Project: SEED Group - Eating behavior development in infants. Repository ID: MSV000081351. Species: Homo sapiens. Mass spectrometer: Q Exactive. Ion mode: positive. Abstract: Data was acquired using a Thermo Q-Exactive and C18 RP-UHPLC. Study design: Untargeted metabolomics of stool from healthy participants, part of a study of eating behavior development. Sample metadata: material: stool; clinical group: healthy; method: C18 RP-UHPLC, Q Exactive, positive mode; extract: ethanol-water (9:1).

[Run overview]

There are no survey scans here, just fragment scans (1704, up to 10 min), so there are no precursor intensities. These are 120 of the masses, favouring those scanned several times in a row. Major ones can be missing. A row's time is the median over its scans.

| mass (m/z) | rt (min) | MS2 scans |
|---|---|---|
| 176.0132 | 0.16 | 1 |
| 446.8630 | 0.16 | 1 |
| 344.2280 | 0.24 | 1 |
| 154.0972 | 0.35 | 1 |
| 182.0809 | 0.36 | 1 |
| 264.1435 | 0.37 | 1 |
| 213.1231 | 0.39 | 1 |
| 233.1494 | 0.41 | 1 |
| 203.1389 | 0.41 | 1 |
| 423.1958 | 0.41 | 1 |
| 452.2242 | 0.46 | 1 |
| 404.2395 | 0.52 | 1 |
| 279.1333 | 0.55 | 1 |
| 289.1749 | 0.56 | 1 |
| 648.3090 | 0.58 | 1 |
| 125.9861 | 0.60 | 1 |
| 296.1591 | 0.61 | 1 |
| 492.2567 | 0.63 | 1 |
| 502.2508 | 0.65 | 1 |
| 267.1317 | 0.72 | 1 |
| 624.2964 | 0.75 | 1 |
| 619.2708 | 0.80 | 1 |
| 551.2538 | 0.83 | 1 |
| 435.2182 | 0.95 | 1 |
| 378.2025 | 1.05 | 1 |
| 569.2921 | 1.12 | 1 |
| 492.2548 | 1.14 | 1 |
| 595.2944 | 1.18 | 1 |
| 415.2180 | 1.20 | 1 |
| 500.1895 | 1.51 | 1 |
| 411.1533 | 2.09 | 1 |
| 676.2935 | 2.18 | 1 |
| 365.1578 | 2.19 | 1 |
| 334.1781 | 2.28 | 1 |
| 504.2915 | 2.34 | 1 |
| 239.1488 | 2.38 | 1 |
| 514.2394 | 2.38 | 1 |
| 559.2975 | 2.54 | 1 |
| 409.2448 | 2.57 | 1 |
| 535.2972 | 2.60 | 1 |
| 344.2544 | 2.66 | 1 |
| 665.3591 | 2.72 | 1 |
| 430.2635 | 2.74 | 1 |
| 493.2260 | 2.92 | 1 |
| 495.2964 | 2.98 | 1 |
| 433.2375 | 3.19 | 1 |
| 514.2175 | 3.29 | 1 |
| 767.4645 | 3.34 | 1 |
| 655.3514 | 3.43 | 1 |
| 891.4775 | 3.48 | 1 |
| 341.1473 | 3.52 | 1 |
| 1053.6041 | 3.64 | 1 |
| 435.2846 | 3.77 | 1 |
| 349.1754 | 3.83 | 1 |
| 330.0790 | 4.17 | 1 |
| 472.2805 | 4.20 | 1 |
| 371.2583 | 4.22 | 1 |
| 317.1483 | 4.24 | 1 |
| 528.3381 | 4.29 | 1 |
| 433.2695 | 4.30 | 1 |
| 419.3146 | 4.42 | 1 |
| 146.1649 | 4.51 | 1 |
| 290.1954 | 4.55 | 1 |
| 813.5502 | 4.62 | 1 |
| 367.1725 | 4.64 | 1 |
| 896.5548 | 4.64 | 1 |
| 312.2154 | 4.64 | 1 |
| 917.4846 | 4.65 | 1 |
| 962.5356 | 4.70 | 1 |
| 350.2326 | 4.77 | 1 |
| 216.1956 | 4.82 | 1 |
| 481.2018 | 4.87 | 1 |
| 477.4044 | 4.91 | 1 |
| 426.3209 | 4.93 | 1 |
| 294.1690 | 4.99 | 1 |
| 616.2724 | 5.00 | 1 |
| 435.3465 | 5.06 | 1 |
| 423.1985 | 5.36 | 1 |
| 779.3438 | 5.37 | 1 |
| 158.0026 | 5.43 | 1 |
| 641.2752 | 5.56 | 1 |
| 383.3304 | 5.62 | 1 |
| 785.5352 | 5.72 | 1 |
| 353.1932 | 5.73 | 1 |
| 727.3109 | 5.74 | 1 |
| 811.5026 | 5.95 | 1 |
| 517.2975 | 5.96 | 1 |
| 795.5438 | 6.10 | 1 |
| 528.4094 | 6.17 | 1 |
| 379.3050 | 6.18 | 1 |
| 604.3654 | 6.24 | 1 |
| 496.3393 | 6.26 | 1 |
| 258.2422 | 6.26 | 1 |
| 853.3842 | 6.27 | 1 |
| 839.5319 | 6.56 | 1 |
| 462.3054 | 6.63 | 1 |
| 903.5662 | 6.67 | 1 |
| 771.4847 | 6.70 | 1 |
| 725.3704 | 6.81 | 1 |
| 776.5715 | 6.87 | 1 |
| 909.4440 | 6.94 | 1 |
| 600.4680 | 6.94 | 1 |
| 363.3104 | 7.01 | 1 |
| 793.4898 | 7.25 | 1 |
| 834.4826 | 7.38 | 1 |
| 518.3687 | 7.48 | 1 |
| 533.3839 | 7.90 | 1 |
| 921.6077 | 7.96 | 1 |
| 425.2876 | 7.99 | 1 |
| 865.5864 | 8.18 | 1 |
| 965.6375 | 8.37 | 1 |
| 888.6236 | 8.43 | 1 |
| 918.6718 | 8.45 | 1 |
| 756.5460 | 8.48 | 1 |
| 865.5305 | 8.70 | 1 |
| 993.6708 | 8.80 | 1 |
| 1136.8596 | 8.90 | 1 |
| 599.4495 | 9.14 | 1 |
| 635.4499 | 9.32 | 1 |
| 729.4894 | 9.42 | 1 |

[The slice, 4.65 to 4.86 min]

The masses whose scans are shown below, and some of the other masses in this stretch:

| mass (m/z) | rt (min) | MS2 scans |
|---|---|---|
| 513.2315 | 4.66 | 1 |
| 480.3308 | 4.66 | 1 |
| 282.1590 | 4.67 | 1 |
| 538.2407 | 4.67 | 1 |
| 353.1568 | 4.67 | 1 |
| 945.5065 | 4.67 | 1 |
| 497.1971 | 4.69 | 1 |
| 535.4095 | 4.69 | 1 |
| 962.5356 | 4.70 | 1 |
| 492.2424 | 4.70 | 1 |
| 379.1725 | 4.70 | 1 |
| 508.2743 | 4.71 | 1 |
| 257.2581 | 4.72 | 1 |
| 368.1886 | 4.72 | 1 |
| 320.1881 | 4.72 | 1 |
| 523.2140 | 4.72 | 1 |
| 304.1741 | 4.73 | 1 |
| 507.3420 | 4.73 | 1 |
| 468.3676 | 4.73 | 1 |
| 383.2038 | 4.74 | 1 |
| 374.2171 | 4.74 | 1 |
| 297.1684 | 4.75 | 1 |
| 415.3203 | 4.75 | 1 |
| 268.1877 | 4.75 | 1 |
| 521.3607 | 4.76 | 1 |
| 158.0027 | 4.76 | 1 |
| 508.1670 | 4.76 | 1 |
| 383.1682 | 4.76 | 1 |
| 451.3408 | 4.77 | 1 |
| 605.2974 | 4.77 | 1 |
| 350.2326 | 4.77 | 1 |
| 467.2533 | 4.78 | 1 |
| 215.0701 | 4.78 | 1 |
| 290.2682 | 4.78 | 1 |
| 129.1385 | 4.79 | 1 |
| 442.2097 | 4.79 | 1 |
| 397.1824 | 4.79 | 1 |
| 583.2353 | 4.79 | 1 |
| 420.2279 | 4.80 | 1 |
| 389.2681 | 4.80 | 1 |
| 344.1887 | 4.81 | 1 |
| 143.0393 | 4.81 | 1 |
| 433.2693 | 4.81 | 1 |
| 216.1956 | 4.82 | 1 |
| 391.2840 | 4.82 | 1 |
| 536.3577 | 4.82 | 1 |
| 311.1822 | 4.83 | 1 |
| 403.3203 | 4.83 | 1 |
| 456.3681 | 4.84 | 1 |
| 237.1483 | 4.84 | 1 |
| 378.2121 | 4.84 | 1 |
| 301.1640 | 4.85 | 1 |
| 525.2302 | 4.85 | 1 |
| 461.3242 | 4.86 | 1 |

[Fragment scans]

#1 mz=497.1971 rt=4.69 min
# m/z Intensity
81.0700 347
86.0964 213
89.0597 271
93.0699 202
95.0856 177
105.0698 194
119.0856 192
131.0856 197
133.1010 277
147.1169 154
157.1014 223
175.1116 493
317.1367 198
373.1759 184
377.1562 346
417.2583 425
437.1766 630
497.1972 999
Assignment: Precursor loses C2H4O2 to 437.1766. Low-mass fragments fit 157.1014 C12H13+, 147.1169 C11H15+, 131.0856 C10H11+, 119.0856 C9H11+, 105.0698 C8H9+, 95.0856 C7H11+, 93.0699 C7H9+, 89.0597 C4H9O2+, 86.0964 C5H12N+, 81.0700 C6H9+.

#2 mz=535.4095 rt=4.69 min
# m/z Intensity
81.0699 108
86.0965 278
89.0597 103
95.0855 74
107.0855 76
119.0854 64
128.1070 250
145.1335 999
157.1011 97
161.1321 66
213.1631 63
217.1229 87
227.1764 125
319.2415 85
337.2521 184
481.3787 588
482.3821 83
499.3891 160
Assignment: C31H55N2O5+; most likely C31H54N2O5 as [M+H]+. No structure assigned. Likely class: Steroids and steroid derivatives.
Peaks: 81.0699 = C6H9+; 86.0965 = C5H12N+; 95.0855 = C7H11+; 107.0855 = C8H11+; 119.0854 = C9H11+; 128.1070 = C7H14NO+; 145.1335 = C7H17N2O+; 157.1011 = C12H13+; 161.1321 = C12H17+; 213.1631 = C16H21+; 217.1229 = C14H17O2+; 481.3787 = C31H49N2O2+; 499.3891 = C31H51N2O3+

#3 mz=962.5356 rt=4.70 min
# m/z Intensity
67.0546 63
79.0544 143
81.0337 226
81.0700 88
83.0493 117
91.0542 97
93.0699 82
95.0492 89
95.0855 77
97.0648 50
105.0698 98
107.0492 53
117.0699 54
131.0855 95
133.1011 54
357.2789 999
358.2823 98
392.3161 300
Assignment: Tentatively CC(CCC(=O)O)C1CCC2C3CCC4CC(OS(=O)(=O)O)CCC4(C)C3CC(O)C12C or a related isomer (C24H40O7S, [2M+NH4]+). Another ion of the same compound would help confirm this.
Peaks: 67.0546 = C5H7+; 79.0544 = C6H7+; 81.0337 = C5H5O+; 81.0700 = C6H9+; 83.0493 = C5H7O+; 91.0542 = C7H7+; 93.0699 = C7H9+; 95.0492 = C6H7O+; 95.0855 = C7H11+; 97.0648 = C6H9O+; 105.0698 = C8H9+; 107.0492 = C7H7O+; 117.0699 = C9H9+; 131.0855 = C10H11+; 357.2789 = C24H37O2+; 392.3161 = C24H42NO3+

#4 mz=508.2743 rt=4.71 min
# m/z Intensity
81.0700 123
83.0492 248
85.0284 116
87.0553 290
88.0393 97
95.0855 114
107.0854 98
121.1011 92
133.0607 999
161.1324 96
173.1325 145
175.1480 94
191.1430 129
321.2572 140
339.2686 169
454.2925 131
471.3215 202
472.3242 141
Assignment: Ion formula probably C23H42NO11+. A better scan would help confirm this. Much of the strong signal is not assigned to this ion.

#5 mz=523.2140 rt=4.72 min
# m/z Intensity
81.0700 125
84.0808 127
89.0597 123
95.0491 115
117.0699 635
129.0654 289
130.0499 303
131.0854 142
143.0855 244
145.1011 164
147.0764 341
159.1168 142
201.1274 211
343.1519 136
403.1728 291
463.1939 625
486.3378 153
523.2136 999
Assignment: Precursor loses C2H4O2 to 463.1939, C6H12O6 to 343.1519. Low-mass fragments fit 159.1168 C12H15+, 147.0764 C5H11N2O3+, 145.1011 C11H13+, 143.0855 C11H11+, 131.0854 C10H11+, 130.0499 C5H8NO3+, 129.0654 C5H9N2O2+, 117.0699 C9H9+, 95.0491 C6H7O+, 89.0597 C4H9O2+, 84.0808 C5H10N+, 81.0700 C6H9+. Candidate ion formulas, none certain: C21H35N2O13+, score 0.31.

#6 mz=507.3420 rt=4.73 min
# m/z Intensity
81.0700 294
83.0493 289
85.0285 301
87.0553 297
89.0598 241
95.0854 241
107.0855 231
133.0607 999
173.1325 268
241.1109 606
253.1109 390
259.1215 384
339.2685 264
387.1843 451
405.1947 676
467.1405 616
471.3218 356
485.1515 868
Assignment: Tentatively Asn-UDCA, CC(CCC(=O)NC(CC(N)=O)C(=O)O)C1CCC2C3C(O)CC4CC(O)CCC4(C)C3CCC12C or a related isomer (C28H46N2O6, [M+H]+). Likely class: Steroids and steroid derivatives.
Peaks: 81.0700 = C6H9+; 83.0493 = C5H7O+; 85.0285 = C4H5O2+; 87.0553 = C3H7N2O+; 95.0854 = C7H11+; 107.0855 = C8H11+; 133.0607 = C4H9N2O3+; 173.1325 = C13H17+; 339.2685 = C24H35O+; 471.3218 = C28H43N2O4+
Ranked candidates for C28H46N2O6 [M+H]+: Asn-UDCA, CC(CCC(=O)NC(CC(N)=O)C(=O)O)C1CCC2C3C(O)CC4CC(O)CCC4(C)C3CCC12C: 19%; Asn-DCA, CC(CCC(=O)NC(CC(N)=O)C(=O)O)C1CCC2C3CCC4CC(O)CCC4(C)C3CC(O)C12C: 15%; not listed: 66%

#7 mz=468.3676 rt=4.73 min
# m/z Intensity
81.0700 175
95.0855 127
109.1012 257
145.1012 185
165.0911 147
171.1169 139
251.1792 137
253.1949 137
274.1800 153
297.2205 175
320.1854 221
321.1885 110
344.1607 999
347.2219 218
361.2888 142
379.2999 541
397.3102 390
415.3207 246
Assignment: C27H50NO5+; most likely C27H46O5 as [M+NH4]+. No structure assigned. Likely class: Steroids and steroid derivatives.
Peaks: 81.0700 = C6H9+; 95.0855 = C7H11+; 109.1012 = C8H13+; 145.1012 = C11H13+; 165.0911 = C10H13O2+; 171.1169 = C13H15+; 251.1792 = C19H23+; 253.1949 = C19H25+; 379.2999 = C27H39O+; 397.3102 = C27H41O2+; 415.3207 = C27H43O3+

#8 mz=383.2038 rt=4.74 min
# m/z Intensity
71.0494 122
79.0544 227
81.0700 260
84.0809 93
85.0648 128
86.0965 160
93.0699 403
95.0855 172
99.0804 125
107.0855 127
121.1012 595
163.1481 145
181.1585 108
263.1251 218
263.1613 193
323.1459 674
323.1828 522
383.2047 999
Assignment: Precursor loses C2H4O2 to 323.1828. Low-mass fragments fit 163.1481 C12H19+, 121.1012 C9H13+, 107.0855 C8H11+, 99.0804 C6H11O+, 95.0855 C7H11+, 93.0699 C7H9+, 86.0965 C5H12N+, 85.0648 C5H9O+, 84.0809 C5H10N+, 81.0700 C6H9+, 79.0544 C6H7+, 71.0494 C4H7O+.

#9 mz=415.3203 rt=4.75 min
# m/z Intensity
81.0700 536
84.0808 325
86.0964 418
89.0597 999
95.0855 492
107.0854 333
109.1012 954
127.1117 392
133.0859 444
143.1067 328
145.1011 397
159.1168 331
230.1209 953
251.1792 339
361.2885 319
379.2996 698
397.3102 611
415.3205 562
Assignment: Comes out with scan 7, and together they fit one molecule, C27H46O5, as [M+NH4]+ there and [M+H-2H2O]+ here. Without that clue: Precursor loses H2O to 397.3102, 2 H2O to 379.2996, 3 H2O to 361.2885. Low-mass fragments fit 159.1168 C12H15+, 145.1011 C11H13+, 143.1067 C8H15O2+, 127.1117 C8H15O+, 109.1012 C8H13+, 107.0854 C8H11+, 95.0855 C7H11+, 89.0597 C4H9O2+, 86.0964 C5H12N+, 84.0808 C5H10N+, 81.0700 C6H9+.

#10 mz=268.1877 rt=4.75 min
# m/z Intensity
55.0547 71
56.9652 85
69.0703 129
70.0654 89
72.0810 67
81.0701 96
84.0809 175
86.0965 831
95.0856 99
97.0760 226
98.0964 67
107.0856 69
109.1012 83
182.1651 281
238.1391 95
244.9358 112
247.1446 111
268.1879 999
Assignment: C13H27NNaO3+; most likely C13H27NO3 as [M+Na]+. No structure assigned. Another ion of the same compound would help confirm this.
Peaks: 55.0547 = C4H7+; 69.0703 = C5H9+; 70.0654 = C4H8N+; 72.0810 = C4H10N+; 81.0701 = C6H9+; 84.0809 = C5H10N+; 86.0965 = C5H12N+; 95.0856 = C7H11+; 98.0964 = C6H12N+; 107.0856 = C8H11+; 109.1012 = C8H13+; 268.1879 = C13H27NNaO3+ (precursor)

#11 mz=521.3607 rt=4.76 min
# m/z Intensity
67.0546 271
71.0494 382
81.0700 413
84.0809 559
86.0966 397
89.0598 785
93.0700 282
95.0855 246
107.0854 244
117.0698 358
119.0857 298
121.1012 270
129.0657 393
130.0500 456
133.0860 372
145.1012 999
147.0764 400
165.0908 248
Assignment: Candidate ion formulas, none certain: C26H53N2O6S+, score 0.66. If C26H53N2O6S+: peaks explained: 165.0908 C10H13O2+, 147.0764 C5H11N2O3+, 145.1012 C11H13+, 130.0500 C5H8NO3+, 129.0657 C5H9N2O2+, 121.1012 C9H13+, 119.0857 C9H11+, 117.0698 C9H9+, 107.0854 C8H11+, 95.0855 C7H11+, 93.0700 C7H9+, 86.0966 C5H12N+, 84.0809 C5H10N+, 81.0700 C6H9+, 71.0494 C4H7O+, 67.0546 C5H7+. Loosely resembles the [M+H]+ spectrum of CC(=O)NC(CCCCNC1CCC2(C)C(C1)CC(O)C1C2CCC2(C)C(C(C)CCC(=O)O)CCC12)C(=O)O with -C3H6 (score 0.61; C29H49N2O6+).

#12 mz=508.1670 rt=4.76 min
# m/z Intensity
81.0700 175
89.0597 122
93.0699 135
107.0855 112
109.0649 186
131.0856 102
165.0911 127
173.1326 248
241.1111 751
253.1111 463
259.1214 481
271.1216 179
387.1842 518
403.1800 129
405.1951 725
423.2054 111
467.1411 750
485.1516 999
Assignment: Low-mass fragments fit 173.1326 C13H17+, 131.0856 C10H11+, 109.0649 C7H9O+, 107.0855 C8H11+, 93.0699 C7H9+, 89.0597 C4H9O2+, 81.0700 C6H9+.

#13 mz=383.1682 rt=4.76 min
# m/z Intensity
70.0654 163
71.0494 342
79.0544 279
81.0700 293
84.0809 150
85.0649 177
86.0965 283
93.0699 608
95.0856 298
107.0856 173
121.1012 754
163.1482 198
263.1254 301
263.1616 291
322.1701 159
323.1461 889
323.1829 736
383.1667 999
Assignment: Low-mass fragments fit 163.1482 C12H19+, 121.1012 C9H13+, 107.0856 C8H11+, 95.0856 C7H11+, 93.0699 C7H9+, 86.0965 C5H12N+, 85.0649 C5H9O+, 84.0809 C5H10N+, 81.0700 C6H9+, 79.0544 C6H7+, 71.0494 C4H7O+, 70.0654 C4H8N+.

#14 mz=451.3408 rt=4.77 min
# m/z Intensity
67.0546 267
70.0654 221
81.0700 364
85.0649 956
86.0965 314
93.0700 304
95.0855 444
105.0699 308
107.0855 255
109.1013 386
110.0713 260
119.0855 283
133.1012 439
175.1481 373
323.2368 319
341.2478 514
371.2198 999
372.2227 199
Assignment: Low-mass fragments fit 119.0855 C9H11+, 110.0713 C5H8N3+, 109.1013 C8H13+, 107.0855 C8H11+, 105.0699 C8H9+, 95.0855 C7H11+, 93.0700 C7H9+, 86.0965 C5H12N+, 85.0649 C5H9O+, 81.0700 C6H9+, 70.0654 C4H8N+, 67.0546 C5H7+.

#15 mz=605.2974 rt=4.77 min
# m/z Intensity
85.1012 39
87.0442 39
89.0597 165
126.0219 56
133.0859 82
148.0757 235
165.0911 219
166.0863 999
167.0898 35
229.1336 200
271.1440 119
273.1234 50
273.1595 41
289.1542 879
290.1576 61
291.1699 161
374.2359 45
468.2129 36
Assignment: C33H41N4O7+; most likely C33H40N4O7 as [M+H]+. No structure assigned. Likely class: Tetrapyrroles and derivatives.
Peaks: 148.0757 = C9H10NO+; 165.0911 = C10H13O2+; 166.0863 = C9H12NO2+; 229.1336 = C14H17N2O+; 271.1440 = C16H19N2O2+; 273.1234 = C15H17N2O3+; 273.1595 = C16H21N2O2+; 289.1542 = C16H21N2O3+; 291.1699 = C16H23N2O3+

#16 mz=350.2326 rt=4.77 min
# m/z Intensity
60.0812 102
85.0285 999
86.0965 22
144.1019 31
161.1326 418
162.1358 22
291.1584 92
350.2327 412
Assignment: Ion formula C20H32NO4+; adduct and structure open. Likely class: Fatty Acyls.
Peaks: 60.0812 = C3H10N+; 85.0285 = C4H5O2+; 161.1326 = C12H17+; 291.1584 = C17H23O4+; 350.2327 = C20H32NO4+ (precursor)

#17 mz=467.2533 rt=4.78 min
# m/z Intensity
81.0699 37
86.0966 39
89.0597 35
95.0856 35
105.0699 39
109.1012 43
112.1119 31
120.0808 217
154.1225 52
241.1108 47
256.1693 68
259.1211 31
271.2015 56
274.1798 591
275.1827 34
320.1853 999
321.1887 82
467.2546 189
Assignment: Ion formula C27H35N2O5+; adduct and structure open.
Peaks: 109.1012 = C8H13+; 120.0808 = C8H10N+; 154.1225 = C9H16NO+; 256.1693 = C17H22NO+; 271.2015 = C14H27N2O3+; 274.1798 = C17H24NO2+; 320.1853 = C18H26NO4+; 467.2546 = C27H35N2O5+ (precursor)

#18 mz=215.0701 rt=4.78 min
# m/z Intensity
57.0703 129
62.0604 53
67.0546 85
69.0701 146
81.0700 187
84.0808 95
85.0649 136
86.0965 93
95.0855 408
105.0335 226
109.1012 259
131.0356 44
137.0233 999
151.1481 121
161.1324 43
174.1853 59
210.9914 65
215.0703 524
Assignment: Tentatively 2,4-Dihydroxybenzophenone, O=C(c1ccccc1)c1ccc(O)cc1O or a related isomer (C13H10O3, [M+H]+).

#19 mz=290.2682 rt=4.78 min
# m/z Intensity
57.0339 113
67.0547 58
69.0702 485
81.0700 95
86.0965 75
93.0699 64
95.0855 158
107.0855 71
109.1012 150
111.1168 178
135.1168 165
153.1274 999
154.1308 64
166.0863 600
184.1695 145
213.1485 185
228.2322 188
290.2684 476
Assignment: Ion formula probably C16H36NO3+. A better scan would help confirm this.
Peaks: 57.0339 = C3H5O+; 67.0547 = C5H7+; 69.0702 = C5H9+; 81.0700 = C6H9+; 86.0965 = C5H12N+; 93.0699 = C7H9+; 95.0855 = C7H11+; 107.0855 = C8H11+; 109.1012 = C8H13+; 111.1168 = C8H15+; 135.1168 = C10H15+; 153.1274 = C10H17O+; 228.2322 = C14H30NO+; 290.2684 = C16H36NO3+ (precursor)
Ranked candidates for C16H35NO3 [M+H]+: N,N-bis(2-hydroxyethyl)dodecan-1-amine oxide, CCCCCCCCCCCC[N+]([O-])(CCO)CCO: 19%; 2-[decyl-[2-(2-hydroxyethoxy)ethyl]amino]ethanol, CCCCCCCCCCN(CCO)CCOCCO: 17%; 1-[bis(2-hydroxyethyl)amino]dodecan-2-ol, CCCCCCCCCCC(O)CN(CCO)CCO: 4%; not listed: 60%

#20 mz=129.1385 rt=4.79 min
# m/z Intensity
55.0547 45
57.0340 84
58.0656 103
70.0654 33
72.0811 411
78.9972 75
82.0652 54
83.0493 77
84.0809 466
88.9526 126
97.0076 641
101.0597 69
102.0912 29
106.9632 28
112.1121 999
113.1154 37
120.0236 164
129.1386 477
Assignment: C7H17N2+; most likely C7H16N2 as [M+H]+. No structure assigned.
Peaks: 55.0547 = C4H7+; 58.0656 = C3H8N+; 72.0811 = C4H10N+; 84.0809 = C5H10N+; 112.1121 = C7H14N+; 129.1386 = C7H17N2+ (precursor)
Ranked candidates for C7H16N2 [M+H]+: 1,5-diazonane, C1CCNCCCNC1: 10%; not listed: 90%

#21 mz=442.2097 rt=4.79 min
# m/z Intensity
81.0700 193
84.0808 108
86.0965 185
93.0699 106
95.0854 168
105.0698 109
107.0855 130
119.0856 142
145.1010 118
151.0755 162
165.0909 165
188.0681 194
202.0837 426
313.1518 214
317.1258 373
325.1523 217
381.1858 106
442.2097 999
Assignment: C25H29N3NaO3+; most likely C25H29N3O3 as [M+Na]+. No structure assigned.
Peaks: 81.0700 = C6H9+; 84.0808 = C5H10N+; 86.0965 = C5H12N+; 93.0699 = C7H9+; 95.0854 = C7H11+; 105.0698 = C8H9+; 107.0855 = C8H11+; 119.0856 = C9H11+; 145.1010 = C11H13+; 151.0755 = C9H11O2+; 165.0909 = C10H13O2+; 188.0681 = C9H11NNaO2+; 202.0837 = C10H13NNaO2+; 313.1518 = C16H22N2NaO3+; 317.1258 = C18H18N2NaO2+; 325.1523 = C17H22N2NaO3+; 442.2097 = C25H29N3NaO3+ (precursor)

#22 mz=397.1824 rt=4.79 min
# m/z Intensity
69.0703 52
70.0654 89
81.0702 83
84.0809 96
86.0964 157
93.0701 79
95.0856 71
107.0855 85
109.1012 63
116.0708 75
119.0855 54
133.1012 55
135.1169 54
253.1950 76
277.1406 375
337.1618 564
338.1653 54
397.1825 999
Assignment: Precursor loses C2H4O2 to 337.1618. Low-mass fragments fit 135.1169 C10H15+, 119.0855 C9H11+, 116.0708 C5H10NO2+, 109.1012 C8H13+, 107.0855 C8H11+, 95.0856 C7H11+, 93.0701 C7H9+, 86.0964 C5H12N+, 84.0809 C5H10N+, 81.0702 C6H9+, 70.0654 C4H8N+, 69.0703 C5H9+.

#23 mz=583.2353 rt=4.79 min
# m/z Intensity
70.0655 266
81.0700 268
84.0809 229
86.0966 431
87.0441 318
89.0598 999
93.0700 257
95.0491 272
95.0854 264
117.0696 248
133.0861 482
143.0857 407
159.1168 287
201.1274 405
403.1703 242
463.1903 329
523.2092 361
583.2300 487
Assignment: Low-mass fragments fit 159.1168 C12H15+, 143.0857 C11H11+, 117.0696 C9H9+, 95.0854 C7H11+, 95.0491 C6H7O+, 93.0700 C7H9+, 89.0598 C4H9O2+, 87.0441 C4H7O2+, 86.0966 C5H12N+, 84.0809 C5H10N+, 81.0700 C6H9+, 70.0655 C4H8N+. Candidate ion formulas, none certain: C23H39N2O15+, score 0.37.

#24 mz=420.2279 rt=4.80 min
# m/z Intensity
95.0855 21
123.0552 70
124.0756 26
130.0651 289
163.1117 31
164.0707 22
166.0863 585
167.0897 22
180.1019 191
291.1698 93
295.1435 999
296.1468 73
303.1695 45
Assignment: Elutes with scan 21, and together they fit one molecule, C25H29N3O3, as [M+Na]+ there and [M+H]+ here. The ion is then C25H30N3O3+.
Peaks: 123.0552 = C6H7N2O+; 130.0651 = C9H8N+; 166.0863 = C9H12NO2+; 180.1019 = C10H14NO2+; 291.1698 = C16H23N2O3+; 295.1435 = C18H19N2O2+; 303.1695 = C17H23N2O3+

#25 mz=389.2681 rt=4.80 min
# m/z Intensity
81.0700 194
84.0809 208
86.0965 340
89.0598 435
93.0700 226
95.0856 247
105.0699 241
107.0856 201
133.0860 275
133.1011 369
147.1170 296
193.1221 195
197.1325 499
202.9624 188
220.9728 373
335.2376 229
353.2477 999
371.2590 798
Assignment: Precursor loses H2O to 371.2590, 2 H2O to 353.2477, 3 H2O to 335.2376. Low-mass fragments fit 147.1170 C11H15+, 107.0856 C8H11+, 105.0699 C8H9+, 95.0856 C7H11+, 93.0700 C7H9+, 89.0598 C4H9O2+, 86.0965 C5H12N+, 84.0809 C5H10N+, 81.0700 C6H9+.

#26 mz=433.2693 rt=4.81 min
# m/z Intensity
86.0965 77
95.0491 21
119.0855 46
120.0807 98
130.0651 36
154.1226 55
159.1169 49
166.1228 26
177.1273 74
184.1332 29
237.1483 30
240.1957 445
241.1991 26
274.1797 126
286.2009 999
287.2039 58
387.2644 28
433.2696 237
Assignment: Ion formula C24H37N2O5+; adduct and structure open. Likely class: Carboxylic acids and derivatives.
Peaks: 86.0965 = C5H12N+; 119.0855 = C9H11+; 120.0807 = C8H10N+; 154.1226 = C9H16NO+; 159.1169 = C12H15+; 177.1273 = C12H17O+; 240.1957 = C14H26NO2+; 274.1797 = C17H24NO2+; 286.2009 = C15H28NO4+; 433.2696 = C24H37N2O5+ (precursor)

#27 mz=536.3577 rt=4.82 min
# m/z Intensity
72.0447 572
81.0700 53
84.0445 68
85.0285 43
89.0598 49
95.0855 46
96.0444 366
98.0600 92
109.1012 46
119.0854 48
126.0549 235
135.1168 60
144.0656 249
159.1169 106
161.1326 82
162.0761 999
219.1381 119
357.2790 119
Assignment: Ion formula C30H50NO7+; adduct and structure open. Likely class: Steroids and steroid derivatives.
Peaks: 72.0447 = C3H6NO+; 81.0700 = C6H9+; 84.0445 = C4H6NO+; 85.0285 = C4H5O2+; 95.0855 = C7H11+; 96.0444 = C5H6NO+; 98.0600 = C5H8NO+; 109.1012 = C8H13+; 119.0854 = C9H11+; 126.0549 = C6H8NO2+; 135.1168 = C10H15+; 144.0656 = C6H10NO3+; 159.1169 = C12H15+; 161.1326 = C12H17+; 162.0761 = C6H12NO4+; 219.1381 = C14H19O2+; 357.2790 = C24H37O2+
Ranked candidates for C30H51NO8 [M+H-H2O]+: CC(CCC(=O)O)C1CCC2C3C(O)CC4CC(NC(C=O)C(O)C(O)C(O)CO)CCC4(C)C3CCC12C: 16%; not listed: 84%

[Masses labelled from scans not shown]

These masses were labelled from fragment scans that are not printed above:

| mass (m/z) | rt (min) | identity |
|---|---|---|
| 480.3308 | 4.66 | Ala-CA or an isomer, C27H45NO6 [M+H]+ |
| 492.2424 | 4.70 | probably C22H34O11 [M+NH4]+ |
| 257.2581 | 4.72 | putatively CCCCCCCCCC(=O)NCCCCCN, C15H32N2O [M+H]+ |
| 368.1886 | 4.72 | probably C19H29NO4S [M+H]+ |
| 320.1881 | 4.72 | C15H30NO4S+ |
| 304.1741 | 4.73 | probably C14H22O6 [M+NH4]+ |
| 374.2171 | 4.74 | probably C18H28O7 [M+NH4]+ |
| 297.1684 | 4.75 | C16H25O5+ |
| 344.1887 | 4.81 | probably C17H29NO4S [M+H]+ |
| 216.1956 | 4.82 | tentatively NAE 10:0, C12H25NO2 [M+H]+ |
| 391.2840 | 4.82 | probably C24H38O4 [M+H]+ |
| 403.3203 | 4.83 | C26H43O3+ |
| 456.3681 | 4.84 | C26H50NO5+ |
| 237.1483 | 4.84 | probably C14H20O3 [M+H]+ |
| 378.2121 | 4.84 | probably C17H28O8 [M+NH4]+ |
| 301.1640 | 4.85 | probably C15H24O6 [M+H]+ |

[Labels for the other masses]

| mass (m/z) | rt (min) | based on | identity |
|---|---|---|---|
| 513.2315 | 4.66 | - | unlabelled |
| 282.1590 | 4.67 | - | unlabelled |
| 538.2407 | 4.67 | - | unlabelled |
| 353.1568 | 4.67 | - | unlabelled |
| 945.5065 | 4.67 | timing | probably [2M+H]+ of the molecule that gives 962.5356 (C24H40O7S) |
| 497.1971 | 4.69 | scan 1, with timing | probably [M+Na]+ of the molecule that gives 492.2424 (C22H34O11) |
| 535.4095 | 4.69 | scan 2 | probably C31H54N2O5 [M+H]+ |
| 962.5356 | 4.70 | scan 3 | tentatively CC(CCC(=O)O)C1CCC2C3CCC4CC(OS(=O)(=O)O)CCC4(C)C3CC(O)C12C or an isomer, C24H40O7S [2M+NH4]+ |
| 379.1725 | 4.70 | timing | probably [M+Na]+ of the molecule that gives 374.2171 (C18H28O7) |
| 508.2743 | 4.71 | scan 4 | tentatively C23H42NO11+ (the spectrum may be mixed) |
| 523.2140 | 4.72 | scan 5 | unlabelled |
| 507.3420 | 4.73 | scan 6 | tentatively Asn-UDCA or an isomer, C28H46N2O6 [M+H]+ |
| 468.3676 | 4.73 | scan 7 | probably C27H46O5 [M+NH4]+ |
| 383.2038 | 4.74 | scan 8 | unlabelled |
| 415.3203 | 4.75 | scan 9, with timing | probably [M+H-2H2O]+ of the molecule that gives 468.3676 (C27H46O5) |
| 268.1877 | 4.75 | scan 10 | probably C13H27NO3 [M+Na]+ |
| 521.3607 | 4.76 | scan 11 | unlabelled |
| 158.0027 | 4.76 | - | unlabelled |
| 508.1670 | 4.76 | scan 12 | unlabelled |
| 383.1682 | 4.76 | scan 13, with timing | probably [M+Na]+ of the molecule that gives 378.2121 (C17H28O8) |
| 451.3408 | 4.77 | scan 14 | unlabelled |
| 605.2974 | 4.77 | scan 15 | probably C33H40N4O7 [M+H]+ |
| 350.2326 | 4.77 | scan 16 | C20H32NO4+ |
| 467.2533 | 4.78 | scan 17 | C27H35N2O5+ |
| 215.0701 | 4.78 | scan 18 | tentatively 2,4-Dihydroxybenzophenone or an isomer, C13H10O3 [M+H]+, usually a lab contaminant |
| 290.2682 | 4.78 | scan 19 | tentatively C16H36NO3+ |
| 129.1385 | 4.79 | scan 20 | probably C7H16N2 [M+H]+ |
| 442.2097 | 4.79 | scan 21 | probably C25H29N3O3 [M+Na]+ |
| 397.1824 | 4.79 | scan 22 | unlabelled |
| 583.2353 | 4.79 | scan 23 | unlabelled |
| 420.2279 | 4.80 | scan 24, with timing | probably [M+H]+ of the molecule that gives 442.2097 (C25H29N3O3) |
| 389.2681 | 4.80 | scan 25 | unlabelled |
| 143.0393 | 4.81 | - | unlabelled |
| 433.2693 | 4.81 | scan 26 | C24H37N2O5+ |
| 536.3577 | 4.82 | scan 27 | C30H50NO7+ |
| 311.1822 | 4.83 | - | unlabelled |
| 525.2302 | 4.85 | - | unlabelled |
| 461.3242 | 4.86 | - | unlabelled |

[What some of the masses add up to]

- At 4.70 min, 2 masses probably come from one molecule, tentatively CC(CCC(=O)O)C1CCC2C3CCC4CC(OS(=O)(=O)O)CCC4(C)C3CC(O)C12C or an isomer (C24H40O7S): 962.5356 [2M+NH4]+ and 945.5065 [2M+H]+.
- At 4.70 min, 2 masses probably come from one molecule, C22H34O11: 492.2424 [M+NH4]+ and 497.1971 [M+Na]+.
- At 4.73 min, 2 masses probably come from one molecule, C27H46O5: 468.3676 [M+NH4]+ and 415.3203 [M+H-2H2O]+.
- At 4.74 min, 2 masses probably come from one molecule, C18H28O7: 374.2171 [M+NH4]+ and 379.1725 [M+Na]+.
- At 4.79 min, 2 masses probably come from one molecule, C25H29N3O3: 442.2097 [M+Na]+ and 420.2279 [M+H]+.
- At 4.84 min, 2 masses probably come from one molecule, C17H28O8: 378.2121 [M+NH4]+ and 383.1682 [M+Na]+.